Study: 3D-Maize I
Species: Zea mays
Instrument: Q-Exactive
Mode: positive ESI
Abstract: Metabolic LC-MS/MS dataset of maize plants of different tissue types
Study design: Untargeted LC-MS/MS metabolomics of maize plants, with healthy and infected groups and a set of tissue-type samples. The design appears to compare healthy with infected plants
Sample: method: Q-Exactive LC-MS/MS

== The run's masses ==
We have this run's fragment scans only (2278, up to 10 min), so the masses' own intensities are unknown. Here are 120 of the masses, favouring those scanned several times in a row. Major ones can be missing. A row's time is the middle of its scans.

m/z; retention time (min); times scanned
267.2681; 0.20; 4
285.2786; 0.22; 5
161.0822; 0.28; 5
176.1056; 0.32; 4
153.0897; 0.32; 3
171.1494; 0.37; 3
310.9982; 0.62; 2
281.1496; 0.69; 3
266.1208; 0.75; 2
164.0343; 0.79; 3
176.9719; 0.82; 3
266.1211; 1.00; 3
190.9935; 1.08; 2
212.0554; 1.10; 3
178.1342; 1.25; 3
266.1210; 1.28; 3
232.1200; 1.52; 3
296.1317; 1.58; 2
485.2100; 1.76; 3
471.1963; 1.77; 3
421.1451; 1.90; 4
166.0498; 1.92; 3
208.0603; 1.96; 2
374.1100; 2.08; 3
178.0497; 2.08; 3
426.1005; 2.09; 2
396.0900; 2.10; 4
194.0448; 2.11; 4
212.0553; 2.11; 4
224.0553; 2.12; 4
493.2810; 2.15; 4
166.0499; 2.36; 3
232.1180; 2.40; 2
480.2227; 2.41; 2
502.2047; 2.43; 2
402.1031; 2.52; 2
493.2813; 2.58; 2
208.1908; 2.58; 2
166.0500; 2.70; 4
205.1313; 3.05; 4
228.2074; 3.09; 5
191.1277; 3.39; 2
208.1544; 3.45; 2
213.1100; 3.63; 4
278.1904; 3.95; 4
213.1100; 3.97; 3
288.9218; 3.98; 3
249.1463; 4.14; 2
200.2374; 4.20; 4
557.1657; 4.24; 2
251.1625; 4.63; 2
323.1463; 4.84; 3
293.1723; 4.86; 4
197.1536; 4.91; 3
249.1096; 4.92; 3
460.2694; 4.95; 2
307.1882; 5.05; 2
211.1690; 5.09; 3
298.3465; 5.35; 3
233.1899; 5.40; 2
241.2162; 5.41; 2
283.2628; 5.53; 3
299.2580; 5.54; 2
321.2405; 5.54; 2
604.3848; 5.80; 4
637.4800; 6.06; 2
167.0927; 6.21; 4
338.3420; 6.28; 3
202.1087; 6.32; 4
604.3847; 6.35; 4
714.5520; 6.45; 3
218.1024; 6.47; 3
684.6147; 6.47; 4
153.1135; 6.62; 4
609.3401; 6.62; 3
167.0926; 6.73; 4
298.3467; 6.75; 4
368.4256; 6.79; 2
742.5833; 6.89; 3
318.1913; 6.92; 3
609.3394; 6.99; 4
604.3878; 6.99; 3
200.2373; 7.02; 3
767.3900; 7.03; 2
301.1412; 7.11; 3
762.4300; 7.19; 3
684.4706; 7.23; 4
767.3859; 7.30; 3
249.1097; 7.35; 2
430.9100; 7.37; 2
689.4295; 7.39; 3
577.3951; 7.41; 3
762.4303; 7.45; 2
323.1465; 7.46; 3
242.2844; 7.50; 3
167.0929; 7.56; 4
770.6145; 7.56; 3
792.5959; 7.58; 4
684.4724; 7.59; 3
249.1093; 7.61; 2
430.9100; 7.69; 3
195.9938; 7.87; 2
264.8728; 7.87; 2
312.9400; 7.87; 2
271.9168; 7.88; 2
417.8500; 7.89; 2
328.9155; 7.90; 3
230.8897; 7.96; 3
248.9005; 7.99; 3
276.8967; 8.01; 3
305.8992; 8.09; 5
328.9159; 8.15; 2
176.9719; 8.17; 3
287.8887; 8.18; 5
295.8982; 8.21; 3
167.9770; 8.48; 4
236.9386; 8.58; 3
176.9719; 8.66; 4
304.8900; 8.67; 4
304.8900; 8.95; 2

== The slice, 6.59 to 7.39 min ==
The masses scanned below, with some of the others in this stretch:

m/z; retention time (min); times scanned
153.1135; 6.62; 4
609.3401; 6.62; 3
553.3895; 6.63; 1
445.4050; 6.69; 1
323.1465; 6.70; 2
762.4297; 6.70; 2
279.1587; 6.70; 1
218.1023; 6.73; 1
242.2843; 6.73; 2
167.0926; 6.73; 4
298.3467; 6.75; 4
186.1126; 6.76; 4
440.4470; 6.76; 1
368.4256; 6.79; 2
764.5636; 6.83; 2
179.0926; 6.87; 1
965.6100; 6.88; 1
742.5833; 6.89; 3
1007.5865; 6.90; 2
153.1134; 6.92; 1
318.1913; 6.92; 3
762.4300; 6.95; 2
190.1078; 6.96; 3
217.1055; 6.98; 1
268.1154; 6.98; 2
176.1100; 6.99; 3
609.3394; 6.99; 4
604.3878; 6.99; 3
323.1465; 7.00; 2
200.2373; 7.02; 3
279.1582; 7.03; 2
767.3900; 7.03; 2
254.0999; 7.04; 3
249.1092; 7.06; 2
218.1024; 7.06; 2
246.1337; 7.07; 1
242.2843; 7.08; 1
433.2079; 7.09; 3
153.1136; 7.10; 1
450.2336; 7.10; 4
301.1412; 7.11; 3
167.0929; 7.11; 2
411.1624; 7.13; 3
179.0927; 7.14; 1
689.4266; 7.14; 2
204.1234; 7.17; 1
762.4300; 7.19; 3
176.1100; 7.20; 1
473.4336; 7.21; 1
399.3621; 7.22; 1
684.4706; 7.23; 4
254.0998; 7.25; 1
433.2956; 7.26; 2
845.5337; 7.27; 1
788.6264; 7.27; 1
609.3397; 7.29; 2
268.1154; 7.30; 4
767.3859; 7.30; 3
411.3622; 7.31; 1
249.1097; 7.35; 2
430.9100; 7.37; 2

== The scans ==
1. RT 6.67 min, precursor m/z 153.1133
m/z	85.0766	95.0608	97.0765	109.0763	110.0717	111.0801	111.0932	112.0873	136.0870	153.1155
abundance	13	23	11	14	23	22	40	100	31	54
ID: Mass differences fit NH3 to 136.0870. Fragments with one fitting formula: 136.0870 C7H10N3+, 112.0873 C5H10N3+, 110.0717 C5H8N3+, 109.0763 C6H9N2+, 97.0765 C5H9N2+, 95.0608 C5H7N2+, 85.0766 C4H9N2+. Formula: undetermined. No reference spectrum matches.

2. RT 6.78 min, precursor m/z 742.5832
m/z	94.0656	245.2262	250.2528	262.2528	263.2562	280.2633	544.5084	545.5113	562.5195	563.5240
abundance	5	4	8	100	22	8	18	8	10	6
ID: Lipid HexCer 36:2;O3 (C42H79NO9, [M+H]+); chains and positions are not fixed.
Fragment ions:
562.5195: C36H68NO3+
280.2633: C18H34NO+
262.2528: C18H32N+
250.2528: C17H32N+
245.2262: C18H29+
94.0656: C6H8N+

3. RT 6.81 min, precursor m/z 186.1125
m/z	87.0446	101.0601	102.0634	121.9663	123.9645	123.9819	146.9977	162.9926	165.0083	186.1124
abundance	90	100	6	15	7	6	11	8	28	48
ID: Tentative composition C9H16NO3+. Another ion of the same compound would help confirm this.
Fragment ions:
186.1124: C9H16NO3+ precursor
101.0601: C5H9O2+
87.0446: C4H7O2+

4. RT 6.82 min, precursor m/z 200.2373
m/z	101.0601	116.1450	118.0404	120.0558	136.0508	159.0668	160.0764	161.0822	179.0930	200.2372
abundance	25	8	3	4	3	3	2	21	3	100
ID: Formula: undetermined. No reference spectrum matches.

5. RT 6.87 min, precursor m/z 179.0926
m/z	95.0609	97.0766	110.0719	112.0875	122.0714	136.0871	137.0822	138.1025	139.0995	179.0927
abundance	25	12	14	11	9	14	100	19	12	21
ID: C8H11N4O+; most likely C8H10N4O as [M+H]+. No structure assigned.
Fragment ions:
179.0927: C8H11N4O+ precursor
137.0822: C6H9N4+
136.0871: C7H10N3+
122.0714: C6H8N3+
112.0875: C5H10N3+
110.0719: C5H8N3+
97.0766: C5H9N2+
95.0609: C5H7N2+

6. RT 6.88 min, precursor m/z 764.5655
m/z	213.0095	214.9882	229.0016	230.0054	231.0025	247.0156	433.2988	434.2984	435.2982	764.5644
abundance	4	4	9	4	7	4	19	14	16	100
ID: Comes out with scan 2, and the two masses fit one molecule, C42H79NO9, as [M+H]+ there and [M+Na]+ here. The ion is then C42H79NNaO9+.

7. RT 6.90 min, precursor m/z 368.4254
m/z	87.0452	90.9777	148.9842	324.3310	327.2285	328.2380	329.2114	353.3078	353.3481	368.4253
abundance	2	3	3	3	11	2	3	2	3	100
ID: Tentative composition C25H54N+. This scan alone may not settle the call.

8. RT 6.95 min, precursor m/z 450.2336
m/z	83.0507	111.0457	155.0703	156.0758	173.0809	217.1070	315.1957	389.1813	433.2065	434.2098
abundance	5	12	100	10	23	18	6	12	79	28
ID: Likely 1,4,7,14,17,20-hexaoxacyclohexacosane-8,13,21,26-tetrone, O=C1CCCCC(=O)OCCOCCOC(=O)CCCCC(=O)OCCOCCO1 (C20H32O10, [M+NH4]+). Likely class: Carboxylic acids and derivatives.
Fragment ions:
389.1813: C18H29O9+
217.1070: C10H17O5+
173.0809: C8H13O4+
155.0703: C8H11O3+
Structure candidates for C20H32O10 [M+NH4]+, most likely first:
1,4,7,14,17,20-hexaoxacyclohexacosane-8,13,21,26-tetrone, O=C1CCCCC(=O)OCCOCCOC(=O)CCCCC(=O)OCCOCCO1 0.74
other 0.26

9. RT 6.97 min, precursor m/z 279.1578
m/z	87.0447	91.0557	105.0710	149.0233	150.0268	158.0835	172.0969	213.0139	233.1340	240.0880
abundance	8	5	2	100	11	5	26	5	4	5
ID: C16H23O4+; most likely C16H22O4 as [M+H]+. No structure assigned.
Fragment ions:
149.0233: C8H5O3+
87.0447: C4H7O2+
Structure candidates for C16H22O4 [M+H]+, most likely first:
Dibutyl phthalate, CCCCOC(=O)c1ccccc1C(=O)OCCCC 0.26
Diisobutyl phthalate, CC(C)COC(=O)c1ccccc1C(=O)OCC(C)C 0.03
other 0.71

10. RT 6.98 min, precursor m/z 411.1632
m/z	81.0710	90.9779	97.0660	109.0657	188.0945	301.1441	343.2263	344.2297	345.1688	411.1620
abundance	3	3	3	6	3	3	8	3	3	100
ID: Fragments with one fitting formula: 109.0657 C7H9O+. Formula: undetermined. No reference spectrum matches.

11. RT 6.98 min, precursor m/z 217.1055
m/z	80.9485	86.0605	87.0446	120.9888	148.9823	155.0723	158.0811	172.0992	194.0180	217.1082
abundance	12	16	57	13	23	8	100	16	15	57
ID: Tentative composition C9H14N4NaO+. This spectrum alone may not be enough to confirm it.

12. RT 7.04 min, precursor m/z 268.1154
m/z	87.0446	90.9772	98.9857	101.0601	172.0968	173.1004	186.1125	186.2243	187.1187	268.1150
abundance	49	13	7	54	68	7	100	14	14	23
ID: C11H19NNaO5+; most likely C11H19NO5 as [M+Na]+. No structure assigned. Likely class: Carboxylic acids and derivatives. Another ion of the same compound would help confirm this.
Fragment ions:
268.1150: C11H19NNaO5+ precursor
186.1125: C9H16NO3+
172.0968: C8H14NO3+
101.0601: C5H9O2+
87.0446: C4H7O2+

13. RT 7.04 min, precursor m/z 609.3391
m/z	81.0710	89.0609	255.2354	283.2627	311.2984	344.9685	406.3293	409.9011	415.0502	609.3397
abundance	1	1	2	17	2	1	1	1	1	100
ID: Tentative composition C34H50NaO8+. This scan alone may not settle the call.

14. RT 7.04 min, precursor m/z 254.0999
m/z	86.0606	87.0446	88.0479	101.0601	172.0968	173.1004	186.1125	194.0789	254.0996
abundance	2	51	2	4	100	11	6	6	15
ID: Tentatively 2-[acetyl(2-acetyloxyethyl)amino]ethyl acetate, CC(=O)OCCN(CCOC(C)=O)C(C)=O (C10H17NO5, [M+Na]+).
Fragment ions:
254.0996: C10H17NNaO5+ precursor
194.0789: C8H13NNaO3+
186.1125: C9H16NO3+
172.0968: C8H14NO3+
87.0446: C4H7O2+
Structure candidates for C10H17NO5 [M+Na]+, most likely first:
2-[acetyl(2-acetyloxyethyl)amino]ethyl acetate, CC(=O)OCCN(CCOC(C)=O)C(C)=O 0.65
other 0.35

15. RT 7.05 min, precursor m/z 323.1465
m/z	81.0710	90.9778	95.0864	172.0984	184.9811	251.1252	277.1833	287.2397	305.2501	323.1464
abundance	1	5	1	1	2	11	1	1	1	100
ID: C15H24NaO6+; most likely C15H24O6 as [M+Na]+. No structure assigned.

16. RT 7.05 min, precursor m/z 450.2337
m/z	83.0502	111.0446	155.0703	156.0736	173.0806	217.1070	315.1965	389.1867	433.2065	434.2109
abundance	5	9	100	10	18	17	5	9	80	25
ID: Likely 1,4,7,14,17,20-hexaoxacyclohexacosane-8,13,21,26-tetrone, O=C1CCCCC(=O)OCCOCCOC(=O)CCCCC(=O)OCCOCCO1 (C20H32O10, [M+NH4]+). Likely class: Carboxylic acids and derivatives.
Fragment ions:
433.2065: C20H33O10+
217.1070: C10H17O5+
173.0806: C8H13O4+
155.0703: C8H11O3+
111.0446: C6H7O2+
83.0502: C5H7O+
Structure candidates for C20H32O10 [M+NH4]+, most likely first:
1,4,7,14,17,20-hexaoxacyclohexacosane-8,13,21,26-tetrone, O=C1CCCCC(=O)OCCOCCOC(=O)CCCCC(=O)OCCOCCO1 0.74
other 0.26

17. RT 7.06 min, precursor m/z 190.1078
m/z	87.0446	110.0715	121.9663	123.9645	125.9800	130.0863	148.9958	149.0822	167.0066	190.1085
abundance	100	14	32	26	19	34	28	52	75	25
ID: The ion is C8H16NO4+.

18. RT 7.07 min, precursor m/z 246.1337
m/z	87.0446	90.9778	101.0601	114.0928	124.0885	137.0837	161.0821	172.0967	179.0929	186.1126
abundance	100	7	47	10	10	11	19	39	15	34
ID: C11H20NO5+; most likely C11H19NO5 as [M+H]+. No structure assigned. Likely class: Carboxylic acids and derivatives.
Fragment ions:
186.1126: C9H16NO3+
179.0929: C7H15O5+
172.0967: C8H14NO3+
161.0821: C7H13O4+
137.0837: C8H11NO+•
101.0601: C5H9O2+
87.0446: C4H7O2+
Structure candidates for C11H19NO5 [M+H]+, most likely first:
CCC(=O)OCCN(CCOC(C)=O)C(C)=O (in silico) 0.14
CCC(=O)N(CCOC(C)=O)CCOC(C)=O (in silico) 0.05
other 0.81

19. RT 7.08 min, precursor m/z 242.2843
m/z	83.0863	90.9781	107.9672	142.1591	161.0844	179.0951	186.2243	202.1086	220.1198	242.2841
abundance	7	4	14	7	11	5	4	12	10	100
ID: Tentative composition C16H36N+.

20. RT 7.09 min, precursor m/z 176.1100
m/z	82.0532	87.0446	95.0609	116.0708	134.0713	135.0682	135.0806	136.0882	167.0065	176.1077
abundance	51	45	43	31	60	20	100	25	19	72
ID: Formula: undetermined. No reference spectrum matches.

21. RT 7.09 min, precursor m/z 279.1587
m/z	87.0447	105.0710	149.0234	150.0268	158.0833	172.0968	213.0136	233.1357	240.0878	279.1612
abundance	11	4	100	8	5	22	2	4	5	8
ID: C16H23O4+; most likely C16H22O4 as [M+H]+. No structure assigned. Likely class: Benzene and substituted derivatives.
Fragment ions:
279.1612: C16H23O4+ precursor
149.0234: C8H5O3+
105.0710: C8H9+
87.0447: C4H7O2+
Structure candidates for C16H22O4 [M+H]+, most likely first:
Dibutyl phthalate, CCCCOC(=O)c1ccccc1C(=O)OCCCC 0.26
Diisobutyl phthalate, CC(C)COC(=O)c1ccccc1C(=O)OCC(C)C 0.03
other 0.71

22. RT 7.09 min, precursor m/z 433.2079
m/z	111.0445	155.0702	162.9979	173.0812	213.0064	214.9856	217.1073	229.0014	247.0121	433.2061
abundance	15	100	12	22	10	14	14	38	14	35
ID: Tentatively 1,4,7,14,17,20-hexaoxacyclohexacosane-8,13,21,26-tetrone, O=C1CCCCC(=O)OCCOCCOC(=O)CCCCC(=O)OCCOCCO1 (C20H32O10, [M+H]+). Likely class: Carboxylic acids and derivatives. This scan alone may not settle the call.
Fragment ions:
433.2061: C20H33O10+ precursor
217.1073: C10H17O5+
173.0812: C8H13O4+
155.0702: C8H11O3+
111.0445: C6H7O2+
Structure candidates for C20H32O10 [M+H]+, most likely first:
1,4,7,14,17,20-hexaoxacyclohexacosane-8,13,21,26-tetrone, O=C1CCCCC(=O)OCCOCCOC(=O)CCCCC(=O)OCCOCCO1 0.58
other 0.42

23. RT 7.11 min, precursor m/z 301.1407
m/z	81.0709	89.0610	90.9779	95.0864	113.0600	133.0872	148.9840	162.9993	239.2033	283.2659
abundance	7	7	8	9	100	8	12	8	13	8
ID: Appears at about the same time as scan 9, and the two masses fit one molecule, C16H22O4, as [M+H]+ there and [M+Na]+ here. The ion is then C16H22NaO4+.
Fragment ions:
113.0600: C6H9O2+
95.0864: C7H11+
81.0709: C6H9+

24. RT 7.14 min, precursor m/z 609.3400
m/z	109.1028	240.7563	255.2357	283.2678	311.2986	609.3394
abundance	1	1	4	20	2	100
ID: Tentative composition C34H50NaO8+. This scan alone may not settle the call.

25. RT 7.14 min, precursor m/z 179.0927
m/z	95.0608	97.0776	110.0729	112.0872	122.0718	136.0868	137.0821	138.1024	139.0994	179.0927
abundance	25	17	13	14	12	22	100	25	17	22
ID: Tentative composition C8H11N4O+. This spectrum alone may not be enough to confirm it.
Fragment ions:
179.0927: C8H11N4O+ precursor
137.0821: C6H9N4+
136.0868: C7H10N3+
122.0718: C6H8N3+
112.0872: C5H10N3+
95.0608: C5H7N2+

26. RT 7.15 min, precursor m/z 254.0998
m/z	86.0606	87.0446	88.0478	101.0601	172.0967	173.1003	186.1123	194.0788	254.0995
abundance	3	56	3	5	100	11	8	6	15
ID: Tentatively 2-[acetyl(2-acetyloxyethyl)amino]ethyl acetate, CC(=O)OCCN(CCOC(C)=O)C(C)=O (C10H17NO5, [M+Na]+).
Fragment ions:
254.0995: C10H17NNaO5+ precursor
194.0788: C8H13NNaO3+
186.1123: C9H16NO3+
172.0967: C8H14NO3+
101.0601: C5H9O2+
87.0446: C4H7O2+
Structure candidates for C10H17NO5 [M+Na]+, most likely first:
2-[acetyl(2-acetyloxyethyl)amino]ethyl acetate, CC(=O)OCCN(CCOC(C)=O)C(C)=O 0.65
other 0.35

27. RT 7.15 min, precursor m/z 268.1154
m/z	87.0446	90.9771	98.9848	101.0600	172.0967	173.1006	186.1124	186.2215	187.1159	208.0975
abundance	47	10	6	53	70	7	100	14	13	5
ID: C11H19NNaO5+; most likely C11H19NO5 as [M+Na]+. No structure assigned. Likely class: Carboxylic acids and derivatives. Another ion of the same compound would help confirm this.
Fragment ions:
208.0975: C11H14NO3+
186.1124: C9H16NO3+
172.0967: C8H14NO3+
101.0600: C5H9O2+
87.0446: C4H7O2+

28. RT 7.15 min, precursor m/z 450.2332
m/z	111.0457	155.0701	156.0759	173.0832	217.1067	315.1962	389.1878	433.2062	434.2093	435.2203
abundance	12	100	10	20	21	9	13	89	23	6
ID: Tentative composition C20H36NO10+. Another ion of the same compound would help confirm this.

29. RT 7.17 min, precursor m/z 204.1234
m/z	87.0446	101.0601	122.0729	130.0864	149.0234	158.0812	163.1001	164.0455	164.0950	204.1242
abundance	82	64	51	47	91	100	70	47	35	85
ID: Tentative composition C9H18NO4+.

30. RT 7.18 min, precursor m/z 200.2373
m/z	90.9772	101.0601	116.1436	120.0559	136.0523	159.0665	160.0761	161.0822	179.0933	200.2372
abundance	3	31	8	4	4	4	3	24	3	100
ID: Fragments with one fitting formula: 116.1436 C7H18N+. Formula: undetermined. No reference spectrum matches.

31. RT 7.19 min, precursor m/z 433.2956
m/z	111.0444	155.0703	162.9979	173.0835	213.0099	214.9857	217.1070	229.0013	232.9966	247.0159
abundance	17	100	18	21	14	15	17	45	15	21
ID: Fragments with one fitting formula: 111.0444 C6H7O2+. Formula: undetermined. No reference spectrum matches.

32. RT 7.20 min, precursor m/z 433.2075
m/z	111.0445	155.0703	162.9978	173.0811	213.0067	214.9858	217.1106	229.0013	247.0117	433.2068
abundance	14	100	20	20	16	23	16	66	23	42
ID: Tentative composition C20H33O10+. This scan alone may not settle the call. Much of the strong signal is not assigned to this ion.

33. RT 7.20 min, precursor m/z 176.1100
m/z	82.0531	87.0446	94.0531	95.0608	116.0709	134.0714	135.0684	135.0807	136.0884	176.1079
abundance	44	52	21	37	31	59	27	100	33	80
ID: Formula: undetermined. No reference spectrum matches.

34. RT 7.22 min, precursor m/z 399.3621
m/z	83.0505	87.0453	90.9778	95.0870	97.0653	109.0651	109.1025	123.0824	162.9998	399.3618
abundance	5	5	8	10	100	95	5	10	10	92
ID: Tentative composition C28H47O+. Another ion of the same compound would help confirm this.
Fragment ions:
399.3618: C28H47O+ precursor
109.1025: C8H13+
109.0651: C7H9O+
97.0653: C6H9O+

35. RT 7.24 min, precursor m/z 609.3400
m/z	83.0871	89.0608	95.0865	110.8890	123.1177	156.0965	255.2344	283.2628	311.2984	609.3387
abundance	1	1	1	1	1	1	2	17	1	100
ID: Tentative composition C34H50NaO8+. This scan alone may not settle the call.

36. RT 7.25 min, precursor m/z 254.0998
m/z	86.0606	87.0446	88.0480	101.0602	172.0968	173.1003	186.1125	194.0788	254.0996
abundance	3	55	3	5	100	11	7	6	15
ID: Tentatively 2-[acetyl(2-acetyloxyethyl)amino]ethyl acetate, CC(=O)OCCN(CCOC(C)=O)C(C)=O (C10H17NO5, [M+Na]+). Likely class: Carboxylic acids and derivatives.
Fragment ions:
254.0996: C10H17NNaO5+ precursor
194.0788: C8H13NNaO3+
186.1125: C9H16NO3+
172.0968: C8H14NO3+
101.0602: C5H9O2+
87.0446: C4H7O2+
Structure candidates for C10H17NO5 [M+Na]+, most likely first:
2-[acetyl(2-acetyloxyethyl)amino]ethyl acetate, CC(=O)OCCN(CCOC(C)=O)C(C)=O 0.65
other 0.35

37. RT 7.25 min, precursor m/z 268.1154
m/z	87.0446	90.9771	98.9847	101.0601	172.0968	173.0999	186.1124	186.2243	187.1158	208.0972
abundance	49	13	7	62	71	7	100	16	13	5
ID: C11H19NNaO5+; most likely C11H19NO5 as [M+Na]+. No structure assigned. Likely class: Carboxylic acids and derivatives. Another ion of the same compound would help confirm this.
Fragment ions:
208.0972: C11H14NO3+
186.1124: C9H16NO3+
172.0968: C8H14NO3+
101.0601: C5H9O2+
87.0446: C4H7O2+

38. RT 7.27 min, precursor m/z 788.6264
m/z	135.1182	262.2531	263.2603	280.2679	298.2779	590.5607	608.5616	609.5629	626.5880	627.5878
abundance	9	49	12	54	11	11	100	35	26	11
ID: C44H86NO10+; most likely C44H85NO10 as [M+H]+. No structure assigned. Likely class: Fatty Acyls. This scan alone may not settle the call.
Fragment ions:
626.5880: C42H76NO2+
608.5616: C38H74NO4+
262.2531: C18H32N+
135.1182: C10H15+

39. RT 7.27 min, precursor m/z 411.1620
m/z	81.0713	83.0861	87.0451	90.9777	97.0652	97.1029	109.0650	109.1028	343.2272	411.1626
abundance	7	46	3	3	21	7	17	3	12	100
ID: Fragments with one fitting formula: 109.0650 C7H9O+, 97.0652 C6H9O+, 87.0451 C4H7O2+, 83.0861 C6H11+. Formula candidates: C24H27O4S+ 0.21. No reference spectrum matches.

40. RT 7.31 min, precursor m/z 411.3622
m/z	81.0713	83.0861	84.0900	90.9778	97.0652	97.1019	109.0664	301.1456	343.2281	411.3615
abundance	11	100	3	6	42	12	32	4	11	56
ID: C29H47O+; most likely C29H46O as [M+H]+. No structure assigned. This scan alone may not settle the call.
Fragment ions:
411.3615: C29H47O+ precursor
97.1019: C7H13+
97.0652: C6H9O+
83.0861: C6H11+
Structure candidates for C29H46O [M+H]+, most likely first:
Stigmasta-4,6-dien-3-one, CCC(CCC(C)C1CCC2C3C=CC4=CC(=O)CCC4(C)C3CCC12C)C(C)C 0.36
Stigmasta-3,5-dien-7-one, CCC(CCC(C)C1CCC2C3C(=O)C=C4C=CCCC4(C)C3CCC12C)C(C)C 0.06
CCC(CCC(C)C1CCC2C3CC(=O)C4=CC=CCC4(C)C3CCC12C)C(C)C 0.03
other 0.55

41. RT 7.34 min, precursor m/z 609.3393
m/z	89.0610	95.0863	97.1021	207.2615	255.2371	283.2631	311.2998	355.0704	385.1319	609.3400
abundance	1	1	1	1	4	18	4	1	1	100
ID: Tentative composition C34H50NaO8+. This scan alone may not settle the call.
Fragment ions:
609.3400: C34H50NaO8+ precursor
283.2631: C18H35O2+
97.1021: C7H13+
95.0863: C7H11+

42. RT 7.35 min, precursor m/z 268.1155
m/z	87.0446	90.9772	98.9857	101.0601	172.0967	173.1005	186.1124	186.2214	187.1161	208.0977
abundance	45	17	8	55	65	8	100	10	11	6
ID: C11H19NNaO5+; most likely C11H19NO5 as [M+Na]+. No structure assigned. Likely class: Carboxylic acids and derivatives. Another ion of the same compound would help confirm this.
Fragment ions:
208.0977: C11H14NO3+
186.1124: C9H16NO3+
172.0967: C8H14NO3+
101.0601: C5H9O2+
87.0446: C4H7O2+

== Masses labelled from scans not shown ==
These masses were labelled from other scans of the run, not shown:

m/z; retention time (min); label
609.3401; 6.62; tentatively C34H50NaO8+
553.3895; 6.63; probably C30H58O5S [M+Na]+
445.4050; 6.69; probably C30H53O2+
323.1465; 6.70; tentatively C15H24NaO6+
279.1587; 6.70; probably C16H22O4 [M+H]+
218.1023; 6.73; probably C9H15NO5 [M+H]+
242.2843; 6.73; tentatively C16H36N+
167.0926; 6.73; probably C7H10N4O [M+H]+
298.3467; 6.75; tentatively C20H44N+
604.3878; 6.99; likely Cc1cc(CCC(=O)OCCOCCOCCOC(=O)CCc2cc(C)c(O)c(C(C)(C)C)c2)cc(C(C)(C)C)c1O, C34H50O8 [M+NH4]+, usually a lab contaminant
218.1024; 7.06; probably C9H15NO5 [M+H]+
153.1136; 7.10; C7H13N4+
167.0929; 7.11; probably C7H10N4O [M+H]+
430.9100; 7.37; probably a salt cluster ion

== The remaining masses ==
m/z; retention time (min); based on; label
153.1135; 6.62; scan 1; unassigned
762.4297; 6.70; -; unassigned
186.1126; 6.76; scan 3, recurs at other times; tentatively C9H16NO3+ (perhaps background, or a peak's tail)
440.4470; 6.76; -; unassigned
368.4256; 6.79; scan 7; tentatively C25H54N+
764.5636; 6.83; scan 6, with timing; probably [M+Na]+ of the molecule that gives 742.5833 (HexCer 36:2;O3)
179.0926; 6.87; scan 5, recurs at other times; probably C8H10N4O [M+H]+ (perhaps background, or a peak's tail)
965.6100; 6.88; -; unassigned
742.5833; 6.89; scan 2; HexCer 36:2;O3, C42H79NO9 [M+H]+
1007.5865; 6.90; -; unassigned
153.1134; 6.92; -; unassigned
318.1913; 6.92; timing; probably [M+NH4]+ of the molecule that gives 323.1465 (C15H24O6)
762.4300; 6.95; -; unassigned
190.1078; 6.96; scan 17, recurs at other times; probably C8H16NO4+ (perhaps background, or a peak's tail)
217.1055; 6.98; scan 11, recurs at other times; tentatively C9H14N4NaO+ (perhaps background, or a peak's tail)
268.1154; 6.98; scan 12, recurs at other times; probably C11H19NO5 [M+Na]+ (perhaps background, or a peak's tail)
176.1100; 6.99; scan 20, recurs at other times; unassigned (perhaps background, or a peak's tail)
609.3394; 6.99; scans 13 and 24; tentatively C34H50NaO8+
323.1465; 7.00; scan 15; probably C15H24O6 [M+Na]+
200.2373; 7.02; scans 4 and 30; unassigned
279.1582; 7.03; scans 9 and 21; probably C16H22O4 [M+H]+
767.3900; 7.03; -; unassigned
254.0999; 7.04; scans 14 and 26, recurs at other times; tentatively 2-[acetyl(2-acetyloxyethyl)amino]ethyl acetate, C10H17NO5 [M+Na]+, usually a lab contaminant (perhaps background, or a peak's tail)
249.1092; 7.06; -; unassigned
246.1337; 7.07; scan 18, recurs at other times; probably C11H19NO5 [M+H]+ (perhaps background, or a peak's tail)
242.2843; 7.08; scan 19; tentatively C16H36N+
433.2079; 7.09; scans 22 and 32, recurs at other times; tentatively 1,4,7,14,17,20-hexaoxacyclohexacosane-8,13,21,26-tetrone, C20H32O10 [M+H]+, usually a lab contaminant (perhaps background, or a peak's tail)
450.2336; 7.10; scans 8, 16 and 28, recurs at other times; likely 1,4,7,14,17,20-hexaoxacyclohexacosane-8,13,21,26-tetrone, C20H32O10 [M+NH4]+, usually a lab contaminant (perhaps background, or a peak's tail)
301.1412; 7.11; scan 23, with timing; probably [M+Na]+ of the molecule that gives 279.1582 (C16H22O4)
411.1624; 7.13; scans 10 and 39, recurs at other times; unassigned (perhaps background, or a peak's tail)
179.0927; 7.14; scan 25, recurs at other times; tentatively C8H11N4O+ (perhaps background, or a peak's tail)
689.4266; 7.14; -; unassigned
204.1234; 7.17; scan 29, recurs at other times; tentatively C9H18NO4+ (perhaps background, or a peak's tail)
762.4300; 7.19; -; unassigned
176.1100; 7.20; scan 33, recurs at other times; unassigned (perhaps background, or a peak's tail)
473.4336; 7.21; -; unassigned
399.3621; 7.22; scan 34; tentatively C28H47O+
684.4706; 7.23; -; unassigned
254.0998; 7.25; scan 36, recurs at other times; tentatively 2-[acetyl(2-acetyloxyethyl)amino]ethyl acetate, C10H17NO5 [M+Na]+, usually a lab contaminant (perhaps background, or a peak's tail)
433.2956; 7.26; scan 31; unassigned
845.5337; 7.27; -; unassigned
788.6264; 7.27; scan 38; probably C44H85NO10 [M+H]+
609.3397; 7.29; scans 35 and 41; tentatively C34H50NaO8+
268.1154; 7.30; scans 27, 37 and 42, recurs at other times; probably C11H19NO5 [M+Na]+ (perhaps background, or a peak's tail)
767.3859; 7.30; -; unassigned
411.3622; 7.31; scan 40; probably C29H46O [M+H]+
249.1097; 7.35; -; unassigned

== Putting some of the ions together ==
- At 6.89 min, 2 masses probably come from one molecule, HexCer 36:2;O3 (C42H79NO9): 742.5833 [M+H]+ and 764.5636 [M+Na]+.
- At 7.00 min, 2 masses probably come from one molecule, C15H24O6: 323.1465 [M+Na]+ and 318.1913 [M+NH4]+.
- At 7.03 min, 2 masses probably come from one molecule, C16H22O4: 279.1582 [M+H]+ and 301.1412 [M+Na]+.